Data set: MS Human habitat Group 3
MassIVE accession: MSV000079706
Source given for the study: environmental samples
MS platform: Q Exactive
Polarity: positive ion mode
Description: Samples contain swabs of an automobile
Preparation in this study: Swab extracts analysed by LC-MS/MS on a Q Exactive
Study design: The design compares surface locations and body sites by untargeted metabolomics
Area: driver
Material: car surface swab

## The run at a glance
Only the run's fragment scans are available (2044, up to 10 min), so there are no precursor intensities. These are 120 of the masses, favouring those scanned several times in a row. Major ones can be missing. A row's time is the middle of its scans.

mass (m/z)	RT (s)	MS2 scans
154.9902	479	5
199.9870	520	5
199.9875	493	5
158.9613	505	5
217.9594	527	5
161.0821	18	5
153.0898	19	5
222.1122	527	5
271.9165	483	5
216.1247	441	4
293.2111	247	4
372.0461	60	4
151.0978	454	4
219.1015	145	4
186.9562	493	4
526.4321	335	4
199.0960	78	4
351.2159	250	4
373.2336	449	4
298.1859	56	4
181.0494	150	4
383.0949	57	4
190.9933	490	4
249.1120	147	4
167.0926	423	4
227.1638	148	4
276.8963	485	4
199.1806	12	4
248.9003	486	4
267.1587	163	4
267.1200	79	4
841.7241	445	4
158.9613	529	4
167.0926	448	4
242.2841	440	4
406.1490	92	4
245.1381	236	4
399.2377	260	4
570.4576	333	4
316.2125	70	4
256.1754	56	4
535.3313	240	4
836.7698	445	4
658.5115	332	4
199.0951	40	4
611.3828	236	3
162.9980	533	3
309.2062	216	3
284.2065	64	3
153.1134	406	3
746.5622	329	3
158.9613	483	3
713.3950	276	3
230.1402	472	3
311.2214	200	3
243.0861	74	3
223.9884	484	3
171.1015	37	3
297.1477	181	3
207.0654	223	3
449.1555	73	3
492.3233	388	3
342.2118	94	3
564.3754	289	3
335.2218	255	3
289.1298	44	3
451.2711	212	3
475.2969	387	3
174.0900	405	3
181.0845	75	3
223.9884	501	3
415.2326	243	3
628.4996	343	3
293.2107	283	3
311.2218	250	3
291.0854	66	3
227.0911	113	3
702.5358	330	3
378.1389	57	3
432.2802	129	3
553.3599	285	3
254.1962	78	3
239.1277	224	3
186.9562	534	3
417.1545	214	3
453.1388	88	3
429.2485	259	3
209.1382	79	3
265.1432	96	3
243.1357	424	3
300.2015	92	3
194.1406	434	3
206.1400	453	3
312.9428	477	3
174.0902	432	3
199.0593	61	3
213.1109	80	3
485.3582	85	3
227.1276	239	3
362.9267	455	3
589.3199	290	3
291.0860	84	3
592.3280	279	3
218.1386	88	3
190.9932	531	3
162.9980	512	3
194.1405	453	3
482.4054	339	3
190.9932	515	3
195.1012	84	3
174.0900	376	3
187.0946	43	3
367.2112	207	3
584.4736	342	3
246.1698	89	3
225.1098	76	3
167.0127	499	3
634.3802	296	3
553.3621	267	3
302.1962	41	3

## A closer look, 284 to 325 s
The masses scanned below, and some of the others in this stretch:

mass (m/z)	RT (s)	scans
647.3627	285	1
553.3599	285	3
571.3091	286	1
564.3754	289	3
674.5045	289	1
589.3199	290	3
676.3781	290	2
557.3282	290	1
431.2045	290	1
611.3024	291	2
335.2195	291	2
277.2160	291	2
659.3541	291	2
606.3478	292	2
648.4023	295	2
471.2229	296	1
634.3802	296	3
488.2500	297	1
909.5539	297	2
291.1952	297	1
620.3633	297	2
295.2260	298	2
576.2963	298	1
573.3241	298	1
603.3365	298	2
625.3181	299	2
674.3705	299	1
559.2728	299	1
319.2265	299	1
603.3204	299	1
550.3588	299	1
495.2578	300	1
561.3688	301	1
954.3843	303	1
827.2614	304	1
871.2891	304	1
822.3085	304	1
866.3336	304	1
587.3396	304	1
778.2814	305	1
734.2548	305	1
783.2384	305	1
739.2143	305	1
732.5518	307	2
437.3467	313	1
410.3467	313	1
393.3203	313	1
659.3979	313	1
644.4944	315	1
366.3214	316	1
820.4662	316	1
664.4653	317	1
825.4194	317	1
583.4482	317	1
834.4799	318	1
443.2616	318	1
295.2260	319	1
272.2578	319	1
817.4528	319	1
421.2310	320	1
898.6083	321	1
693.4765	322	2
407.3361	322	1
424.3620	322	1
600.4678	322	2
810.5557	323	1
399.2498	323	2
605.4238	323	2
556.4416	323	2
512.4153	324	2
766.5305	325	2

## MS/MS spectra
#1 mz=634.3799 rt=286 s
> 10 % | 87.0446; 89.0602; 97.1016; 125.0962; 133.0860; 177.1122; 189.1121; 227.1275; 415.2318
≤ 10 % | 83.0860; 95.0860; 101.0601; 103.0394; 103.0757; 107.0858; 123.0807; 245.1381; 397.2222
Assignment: C31H56NO12+; most likely C31H52O12 as [M+NH4]+. No structure assigned. This scan alone may not settle the call.
Fragment ions:
  415.2318 C21H35O8+
  397.2222 C21H33O7+
  245.1381 C12H21O5+
  227.1275 C12H19O4+
  189.1121 C9H17O4+
  177.1122 C8H17O4+
  125.0962 C8H13O+
  123.0807 C8H11O+
  107.0858 C8H11+
  103.0757 C5H11O2+
  103.0394 C4H7O3+
  101.0601 C5H9O2+
  97.1016 C7H13+
  95.0860 C7H11+
  89.0602 C4H9O2+
  87.0446 C4H7O2+
  83.0860 C6H11+

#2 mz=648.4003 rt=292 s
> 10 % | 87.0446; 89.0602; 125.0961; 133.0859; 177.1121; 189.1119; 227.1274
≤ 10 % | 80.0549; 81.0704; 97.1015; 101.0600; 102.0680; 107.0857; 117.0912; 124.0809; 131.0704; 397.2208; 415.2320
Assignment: Low-mass fragments fit 117.0912 C6H13O2+, 107.0857 C8H11+, 101.0600 C5H9O2+, 97.1015 C7H13+, 89.0602 C4H9O2+, 87.0446 C4H7O2+. Formula: undetermined. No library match.

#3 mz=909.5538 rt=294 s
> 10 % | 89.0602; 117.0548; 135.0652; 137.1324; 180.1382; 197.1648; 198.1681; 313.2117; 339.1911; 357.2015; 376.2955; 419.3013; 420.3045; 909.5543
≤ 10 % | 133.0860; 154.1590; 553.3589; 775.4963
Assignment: Low-mass fragments fit 154.1590 C10H20N+, 137.1324 C10H17+, 117.0548 C5H9O3+, 89.0602 C4H9O2+. Formula: undetermined. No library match.

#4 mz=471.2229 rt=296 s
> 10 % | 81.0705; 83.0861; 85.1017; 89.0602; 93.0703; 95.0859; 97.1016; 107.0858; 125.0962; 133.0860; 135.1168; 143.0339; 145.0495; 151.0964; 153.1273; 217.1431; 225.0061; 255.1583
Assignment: Low-mass fragments fit 135.1168 C10H15+, 107.0858 C8H11+, 97.1016 C7H13+, 95.0859 C7H11+, 93.0703 C7H9+, 89.0602 C4H9O2+, 85.1017 C6H13+, 83.0861 C6H11+, 81.0705 C6H9+. Formula: undetermined. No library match.

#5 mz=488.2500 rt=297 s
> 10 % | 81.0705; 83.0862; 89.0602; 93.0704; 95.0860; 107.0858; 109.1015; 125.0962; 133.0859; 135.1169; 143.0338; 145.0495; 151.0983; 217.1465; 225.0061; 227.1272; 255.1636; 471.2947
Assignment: Low-mass fragments fit 135.1169 C10H15+, 109.1015 C8H13+, 107.0858 C8H11+, 95.0860 C7H11+, 93.0704 C7H9+, 89.0602 C4H9O2+, 83.0862 C6H11+, 81.0705 C6H9+. Formula: undetermined. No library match.

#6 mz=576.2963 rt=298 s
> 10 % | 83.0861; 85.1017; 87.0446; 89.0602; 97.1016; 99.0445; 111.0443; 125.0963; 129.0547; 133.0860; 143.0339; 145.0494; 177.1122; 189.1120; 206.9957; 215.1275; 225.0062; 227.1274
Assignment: Low-mass fragments fit 125.0963 C8H13O+, 111.0443 C6H7O2+, 99.0445 C5H7O2+, 97.1016 C7H13+, 89.0602 C4H9O2+, 87.0446 C4H7O2+, 85.1017 C6H13+, 83.0861 C6H11+. Ranked ion formulas (unconfirmed): C34H42NO7+ 0.45. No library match.

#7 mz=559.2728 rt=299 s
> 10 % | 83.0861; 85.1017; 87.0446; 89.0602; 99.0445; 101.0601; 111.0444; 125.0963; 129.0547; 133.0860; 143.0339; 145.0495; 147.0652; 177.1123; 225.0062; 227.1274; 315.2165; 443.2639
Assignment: Low-mass fragments fit 125.0963 C8H13O+, 111.0444 C6H7O2+, 101.0601 C5H9O2+, 99.0445 C5H7O2+, 89.0602 C4H9O2+, 87.0446 C4H7O2+, 85.1017 C6H13+, 83.0861 C6H11+. Ranked ion formulas (unconfirmed): C27H43O12+ 0.35. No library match.

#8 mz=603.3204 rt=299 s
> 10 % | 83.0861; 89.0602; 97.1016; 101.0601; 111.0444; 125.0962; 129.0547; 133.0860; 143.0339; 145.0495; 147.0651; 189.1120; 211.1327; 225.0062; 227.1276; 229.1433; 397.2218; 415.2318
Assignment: Low-mass fragments fit 111.0444 C6H7O2+, 101.0601 C5H9O2+, 97.1016 C7H13+, 89.0602 C4H9O2+, 83.0861 C6H11+. Ranked ion formulas (unconfirmed): C30H51O10S+ 0.40. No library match.

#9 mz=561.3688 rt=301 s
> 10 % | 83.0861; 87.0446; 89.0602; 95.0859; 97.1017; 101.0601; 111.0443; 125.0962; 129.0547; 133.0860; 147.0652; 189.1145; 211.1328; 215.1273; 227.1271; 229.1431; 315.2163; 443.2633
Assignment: Low-mass fragments fit 125.0962 C8H13O+, 111.0443 C6H7O2+, 101.0601 C5H9O2+, 97.1017 C7H13+, 95.0859 C7H11+, 89.0602 C4H9O2+, 87.0446 C4H7O2+, 83.0861 C6H11+. Formula: undetermined. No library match.

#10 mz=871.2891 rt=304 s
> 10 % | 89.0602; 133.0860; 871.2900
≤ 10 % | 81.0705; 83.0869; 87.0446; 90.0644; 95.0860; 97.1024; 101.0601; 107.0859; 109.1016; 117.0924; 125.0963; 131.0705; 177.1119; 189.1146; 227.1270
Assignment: Low-mass fragments fit 131.0705 C6H11O3+, 125.0963 C8H13O+, 109.1016 C8H13+, 107.0859 C8H11+, 101.0601 C5H9O2+, 95.0860 C7H11+, 89.0602 C4H9O2+, 87.0446 C4H7O2+, 81.0705 C6H9+. Formula: undetermined. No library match.

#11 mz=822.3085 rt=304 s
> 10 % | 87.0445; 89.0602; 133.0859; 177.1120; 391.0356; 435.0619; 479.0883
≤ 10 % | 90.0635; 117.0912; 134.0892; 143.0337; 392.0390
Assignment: Low-mass fragments fit 89.0602 C4H9O2+, 87.0445 C4H7O2+. Formula: undetermined. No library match.

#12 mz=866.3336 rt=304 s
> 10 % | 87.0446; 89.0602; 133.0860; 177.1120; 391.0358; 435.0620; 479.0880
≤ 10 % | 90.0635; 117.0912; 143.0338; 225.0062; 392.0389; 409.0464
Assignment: Low-mass fragments fit 117.0912 C6H13O2+, 89.0602 C4H9O2+, 87.0446 C4H7O2+. Formula: undetermined. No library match.

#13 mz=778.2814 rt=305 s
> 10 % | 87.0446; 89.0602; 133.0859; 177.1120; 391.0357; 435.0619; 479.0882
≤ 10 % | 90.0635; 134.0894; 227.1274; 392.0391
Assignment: Low-mass fragments fit 89.0602 C4H9O2+, 87.0446 C4H7O2+. Formula: undetermined. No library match.

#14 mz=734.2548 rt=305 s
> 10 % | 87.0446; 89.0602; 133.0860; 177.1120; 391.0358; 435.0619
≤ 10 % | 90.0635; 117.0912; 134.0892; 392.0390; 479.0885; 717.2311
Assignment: Low-mass fragments fit 89.0602 C4H9O2+, 87.0446 C4H7O2+. Ranked ion formulas (unconfirmed): C28H50NO17P2+ 0.14. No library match.

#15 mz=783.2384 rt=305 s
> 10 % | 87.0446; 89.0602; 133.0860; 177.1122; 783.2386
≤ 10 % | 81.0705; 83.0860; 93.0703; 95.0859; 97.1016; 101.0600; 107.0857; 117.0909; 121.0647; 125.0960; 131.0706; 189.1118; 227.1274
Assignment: Low-mass fragments fit 131.0706 C6H11O3+, 107.0857 C8H11+, 101.0600 C5H9O2+, 97.1016 C7H13+, 95.0859 C7H11+, 93.0703 C7H9+, 89.0602 C4H9O2+, 87.0446 C4H7O2+, 83.0860 C6H11+, 81.0705 C6H9+. Formula: undetermined. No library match.

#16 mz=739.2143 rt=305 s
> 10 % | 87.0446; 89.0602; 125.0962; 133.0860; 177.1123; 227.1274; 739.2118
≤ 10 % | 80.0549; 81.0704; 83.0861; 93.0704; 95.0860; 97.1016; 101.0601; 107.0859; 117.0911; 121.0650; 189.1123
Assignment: Ranked ion formulas (unconfirmed): C26H43O24+ 0.89. If right, neutral C26H42O24, [M+H]+. Under C26H43O24+: fragments: 227.1274 C12H19O4+, 189.1123 C9H17O4+, 177.1123 C8H17O4+, 125.0962 C8H13O+, 121.0650 C8H9O+, 117.0911 C6H13O2+, 107.0859 C8H11+, 101.0601 C5H9O2+, 97.1016 C7H13+, 95.0860 C7H11+, 93.0704 C7H9+, 89.0602 C4H9O2+, 87.0446 C4H7O2+, 83.0861 C6H11+, 81.0704 C6H9+. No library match.

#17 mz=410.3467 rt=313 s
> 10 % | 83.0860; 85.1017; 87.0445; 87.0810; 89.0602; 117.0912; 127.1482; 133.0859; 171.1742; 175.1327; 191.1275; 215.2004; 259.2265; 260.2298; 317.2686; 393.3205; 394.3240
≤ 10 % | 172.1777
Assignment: C21H48NO6+; most likely C21H44O6 as [M+NH4]+. No structure assigned. Likely class: Organooxygen compounds.
Fragment ions:
  393.3205 C21H45O6+ (NH3 lost)
  317.2686 C18H37O4+
  215.2004 C13H27O2+
  191.1275 C9H19O4+
  175.1327 C9H19O3+
  171.1742 C11H23O+
  127.1482 C9H19+
  117.0912 C6H13O2+
  87.0810 C5H11O+
  87.0445 C4H7O2+
  85.1017 C6H13+
  83.0860 C6H11+

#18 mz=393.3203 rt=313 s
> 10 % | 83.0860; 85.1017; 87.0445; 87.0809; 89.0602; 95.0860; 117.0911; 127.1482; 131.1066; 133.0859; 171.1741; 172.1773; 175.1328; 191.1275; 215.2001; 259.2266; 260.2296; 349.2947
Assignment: Elutes with scan 17, and the two masses fit one molecule, C21H44O6, as [M+NH4]+ there and [M+H]+ here. So this ion is probably C21H45O6+.
Fragment ions:
  349.2947 C19H41O5+ (C2H4O lost)
  259.2266 C15H31O3+
  215.2001 C13H27O2+
  191.1275 C9H19O4+
  175.1328 C9H19O3+
  171.1741 C11H23O+
  131.1066 C7H15O2+
  127.1482 C9H19+
  117.0911 C6H13O2+
  95.0860 C7H11+
  87.0809 C5H11O+
  87.0445 C4H7O2+
  85.1017 C6H13+
  83.0860 C6H11+

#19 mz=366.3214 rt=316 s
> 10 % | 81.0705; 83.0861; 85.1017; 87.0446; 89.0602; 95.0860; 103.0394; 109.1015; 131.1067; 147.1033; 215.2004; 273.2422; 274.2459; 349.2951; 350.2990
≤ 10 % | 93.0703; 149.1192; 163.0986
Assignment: Ion formula probably C19H44NO5+.
Fragment ions:
  349.2951 C19H41O5+ (NH3 lost)
  273.2422 C16H33O3+
  131.1067 C7H15O2+
  109.1015 C8H13+
  103.0394 C4H7O3+
  95.0860 C7H11+
  93.0703 C7H9+
  87.0446 C4H7O2+
  85.1017 C6H13+
  83.0861 C6H11+
  81.0705 C6H9+

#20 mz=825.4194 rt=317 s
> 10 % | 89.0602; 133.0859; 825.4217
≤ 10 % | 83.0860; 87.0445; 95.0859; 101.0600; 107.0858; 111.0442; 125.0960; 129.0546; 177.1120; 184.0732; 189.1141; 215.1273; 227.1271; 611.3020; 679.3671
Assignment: Low-mass fragments fit 111.0442 C6H7O2+, 107.0858 C8H11+, 101.0600 C5H9O2+, 95.0859 C7H11+, 89.0602 C4H9O2+, 87.0445 C4H7O2+, 83.0860 C6H11+. Formula: undetermined. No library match.

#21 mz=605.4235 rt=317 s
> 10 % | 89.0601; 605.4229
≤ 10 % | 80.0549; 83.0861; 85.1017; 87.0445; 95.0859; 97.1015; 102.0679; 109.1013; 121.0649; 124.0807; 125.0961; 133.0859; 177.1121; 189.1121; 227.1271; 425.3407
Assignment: Ion formula probably C30H62NaO10+. Another ion of the same compound would help confirm this.
Fragment ions:
  605.4229 C30H62NaO10+ precursor
  227.1271 C12H19O4+
  189.1121 C9H17O4+
  177.1121 C8H17O4+
  125.0961 C8H13O+
  121.0649 C8H9O+
  109.1013 C8H13+
  97.1015 C7H13+
  95.0859 C7H11+
  89.0601 C4H9O2+
  87.0445 C4H7O2+
  85.1017 C6H13+
  83.0861 C6H11+

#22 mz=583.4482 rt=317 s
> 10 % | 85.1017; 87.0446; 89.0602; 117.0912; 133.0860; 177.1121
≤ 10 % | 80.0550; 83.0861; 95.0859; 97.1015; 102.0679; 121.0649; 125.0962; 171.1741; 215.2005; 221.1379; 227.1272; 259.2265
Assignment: Low-mass fragments fit 117.0912 C6H13O2+, 97.1015 C7H13+, 95.0859 C7H11+, 89.0602 C4H9O2+, 87.0446 C4H7O2+, 85.1017 C6H13+, 83.0861 C6H11+. Formula: undetermined. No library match.

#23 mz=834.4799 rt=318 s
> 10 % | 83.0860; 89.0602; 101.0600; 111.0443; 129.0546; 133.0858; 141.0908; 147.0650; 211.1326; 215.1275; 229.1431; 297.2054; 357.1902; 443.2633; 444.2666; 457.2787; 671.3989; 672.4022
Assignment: Ion formula probably C41H72NO16+.
Fragment ions:
  671.3989 C35H59O12+
  457.2787 C24H41O8+
  443.2633 C23H39O8+
  357.1902 C18H29O7+
  297.2054 C17H29O4+
  229.1431 C12H21O4+
  215.1275 C11H19O4+
  211.1326 C12H19O3+
  147.0650 C6H11O4+
  141.0908 C8H13O2+
  129.0546 C6H9O3+
  111.0443 C6H7O2+
  101.0600 C5H9O2+
  89.0602 C4H9O2+
  83.0860 C6H11+

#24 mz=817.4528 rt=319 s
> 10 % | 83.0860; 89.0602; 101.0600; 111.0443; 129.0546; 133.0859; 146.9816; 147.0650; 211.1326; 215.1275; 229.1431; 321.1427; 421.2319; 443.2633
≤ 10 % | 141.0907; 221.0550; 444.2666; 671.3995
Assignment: Low-mass fragments fit 111.0443 C6H7O2+, 101.0600 C5H9O2+, 89.0602 C4H9O2+, 83.0860 C6H11+. Formula: undetermined. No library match.

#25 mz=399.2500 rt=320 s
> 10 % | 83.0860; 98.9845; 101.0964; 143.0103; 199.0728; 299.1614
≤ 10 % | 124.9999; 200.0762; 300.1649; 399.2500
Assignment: Tri(butoxyethyl)phosphate, C18H39O7P, [M+H]+, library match (level 2). SMILES CCCCOCCOP(=O)(OCCOCCCC)OCCOCCCC.
Fragment ions:
  399.2500 C18H40O7P+ precursor
  299.1614 C12H28O6P+ from *OP(=O)(OCCOCCCC)OCCOCCCC
  199.0728 C6H16O5P+
  143.0103 C2H8O5P+
  124.9999 C2H6O4P+
  101.0964 C6H13O+ from *CCOCCCC
  98.9845 H4O4P+
  83.0860 C6H11+

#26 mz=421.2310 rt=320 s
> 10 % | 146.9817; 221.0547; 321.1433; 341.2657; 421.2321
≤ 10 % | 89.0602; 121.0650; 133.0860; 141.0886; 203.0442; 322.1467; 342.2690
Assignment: Comes out with scan 25, and the two masses fit one molecule, C18H39O7P, as [M+H]+ there and [M+Na]+ here. C18H39O7P, [M+Na]+: Tri(butoxyethyl)phosphate or an isomer (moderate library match). CCCCOCCOP(=O)(OCCOCCCC)OCCOCCCC.
Fragment ions:
  421.2321 C18H39NaO7P+ precursor
  321.1433 C12H27NaO6P+
  221.0547 C6H15NaO5P+
  203.0442 C6H13NaO4P+
  146.9817 C2H5NaO4P+
  141.0886 C6H14NaO2+

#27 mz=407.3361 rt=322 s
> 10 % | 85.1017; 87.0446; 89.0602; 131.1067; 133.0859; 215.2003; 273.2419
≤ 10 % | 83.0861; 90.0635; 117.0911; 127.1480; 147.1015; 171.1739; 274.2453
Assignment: C22H47O6+; most likely C22H46O6 as [M+H]+. No structure assigned.
Fragment ions:
  273.2419 C16H33O3+
  215.2003 C13H27O2+
  171.1739 C11H23O+
  147.1015 C7H15O3+
  131.1067 C7H15O2+
  127.1480 C9H19+
  117.0911 C6H13O2+
  87.0446 C4H7O2+
  85.1017 C6H13+
  83.0861 C6H11+

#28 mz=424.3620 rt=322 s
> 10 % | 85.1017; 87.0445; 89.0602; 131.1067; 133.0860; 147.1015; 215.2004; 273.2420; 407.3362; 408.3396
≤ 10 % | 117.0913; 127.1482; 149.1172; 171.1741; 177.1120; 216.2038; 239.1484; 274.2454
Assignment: Comes out with scan 27, and the two masses fit one molecule, C22H46O6, as [M+H]+ there and [M+NH4]+ here. [M+NH4]+ of C22H46O6; probably Laureth-5, CCCCCCCCCCCCOCCOCCOCCOCCOCCO or a near isomer.
Fragment ions:
  407.3362 C22H47O6+ (NH3 lost)
  239.1484 C10H23O6+
  215.2004 C13H27O2+
  171.1741 C11H23O+
  149.1172 C7H17O3+
  147.1015 C7H15O3+
  131.1067 C7H15O2+
  127.1482 C9H19+
  117.0913 C6H13O2+
  87.0445 C4H7O2+
  85.1017 C6H13+

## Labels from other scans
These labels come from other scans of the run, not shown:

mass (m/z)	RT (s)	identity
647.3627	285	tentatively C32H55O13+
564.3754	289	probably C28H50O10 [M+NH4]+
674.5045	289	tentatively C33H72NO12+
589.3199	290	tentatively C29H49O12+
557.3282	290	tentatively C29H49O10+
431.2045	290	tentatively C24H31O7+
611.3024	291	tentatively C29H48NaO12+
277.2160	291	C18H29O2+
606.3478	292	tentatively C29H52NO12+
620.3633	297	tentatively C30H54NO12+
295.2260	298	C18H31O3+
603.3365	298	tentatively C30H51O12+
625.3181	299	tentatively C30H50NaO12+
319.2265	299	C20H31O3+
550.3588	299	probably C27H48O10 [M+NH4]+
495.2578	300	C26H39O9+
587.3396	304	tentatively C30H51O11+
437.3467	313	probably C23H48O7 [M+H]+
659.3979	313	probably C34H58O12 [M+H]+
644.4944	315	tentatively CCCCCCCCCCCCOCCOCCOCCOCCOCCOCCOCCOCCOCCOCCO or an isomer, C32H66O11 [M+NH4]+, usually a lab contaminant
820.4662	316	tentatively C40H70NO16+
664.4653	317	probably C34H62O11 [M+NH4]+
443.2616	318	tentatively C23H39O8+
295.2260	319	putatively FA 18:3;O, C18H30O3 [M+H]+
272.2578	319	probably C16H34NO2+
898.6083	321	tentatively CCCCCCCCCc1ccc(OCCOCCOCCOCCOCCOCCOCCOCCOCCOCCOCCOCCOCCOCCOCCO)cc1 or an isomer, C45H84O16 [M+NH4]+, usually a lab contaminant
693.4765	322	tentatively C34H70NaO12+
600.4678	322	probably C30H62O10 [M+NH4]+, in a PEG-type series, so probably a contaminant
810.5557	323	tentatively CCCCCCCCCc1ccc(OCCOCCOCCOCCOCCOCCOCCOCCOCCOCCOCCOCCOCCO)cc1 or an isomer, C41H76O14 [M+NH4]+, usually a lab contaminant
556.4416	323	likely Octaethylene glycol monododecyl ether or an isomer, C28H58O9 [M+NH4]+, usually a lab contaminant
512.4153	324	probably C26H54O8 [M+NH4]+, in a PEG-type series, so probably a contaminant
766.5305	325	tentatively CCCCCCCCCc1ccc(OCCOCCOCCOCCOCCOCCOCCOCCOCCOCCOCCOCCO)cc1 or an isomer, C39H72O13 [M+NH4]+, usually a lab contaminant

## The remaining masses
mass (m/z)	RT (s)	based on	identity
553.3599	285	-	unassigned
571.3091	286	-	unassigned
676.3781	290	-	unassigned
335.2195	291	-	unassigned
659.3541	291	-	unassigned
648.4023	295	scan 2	unassigned
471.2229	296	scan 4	unassigned
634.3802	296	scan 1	probably C31H52O12 [M+NH4]+
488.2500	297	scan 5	unassigned
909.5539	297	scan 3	unassigned
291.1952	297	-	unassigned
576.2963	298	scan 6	unassigned
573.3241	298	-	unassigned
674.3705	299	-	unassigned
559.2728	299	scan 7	unassigned
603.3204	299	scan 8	unassigned
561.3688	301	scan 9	unassigned
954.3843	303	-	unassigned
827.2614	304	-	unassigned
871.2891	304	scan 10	unassigned
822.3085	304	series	probably an ethoxylated polymer, one of a series 44.026 Da apart in neutral mass
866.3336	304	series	probably an ethoxylated polymer, one of a series 44.026 Da apart in neutral mass
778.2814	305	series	probably an ethoxylated polymer, one of a series 44.026 Da apart in neutral mass
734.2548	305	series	probably an ethoxylated polymer, one of a series 44.026 Da apart in neutral mass
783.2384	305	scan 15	unassigned
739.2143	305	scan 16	unassigned
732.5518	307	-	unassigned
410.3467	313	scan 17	probably C21H44O6 [M+NH4]+
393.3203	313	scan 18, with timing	probably [M+H]+ of the molecule that gives 410.3467 (C21H44O6)
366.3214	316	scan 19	tentatively C19H44NO5+
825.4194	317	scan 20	unassigned
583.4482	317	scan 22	unassigned
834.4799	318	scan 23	tentatively C41H72NO16+
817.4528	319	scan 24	unassigned
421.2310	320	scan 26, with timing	probably [M+Na]+ of the molecule that gives 399.2498 (putatively Tri(butoxyethyl)phosphate), usually a lab contaminant
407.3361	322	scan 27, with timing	probably [M+H]+ of the molecule that gives 424.3620 (likely Laureth-5 or an isomer), usually a lab contaminant
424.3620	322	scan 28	likely Laureth-5 or an isomer, C22H46O6 [M+NH4]+, usually a lab contaminant
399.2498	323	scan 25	putatively Tri(butoxyethyl)phosphate, C18H39O7P [M+H]+, usually a lab contaminant
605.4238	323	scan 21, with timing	probably [M+Na]+ of the molecule that gives 600.4678 (C30H62O10), in a PEG-type series, so probably a contaminant

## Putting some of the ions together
- At 313 s, 2 masses probably come from one molecule, C21H44O6: 410.3467 [M+NH4]+ and 393.3203 [M+H]+.
- At 322 s, 2 masses probably come from one molecule, likely Laureth-5 or an isomer (C22H46O6), usually a lab contaminant: 424.3620 [M+NH4]+ and 407.3361 [M+H]+.
- At 322 s, 2 masses probably come from one molecule, C30H62O10, in a PEG-type series, so probably a contaminant: 600.4678 [M+NH4]+ and 605.4238 [M+Na]+.
- At 323 s, 2 masses probably come from one molecule, putatively Tri(butoxyethyl)phosphate (C18H39O7P), usually a lab contaminant: 399.2498 [M+H]+ and 421.2310 [M+Na]+.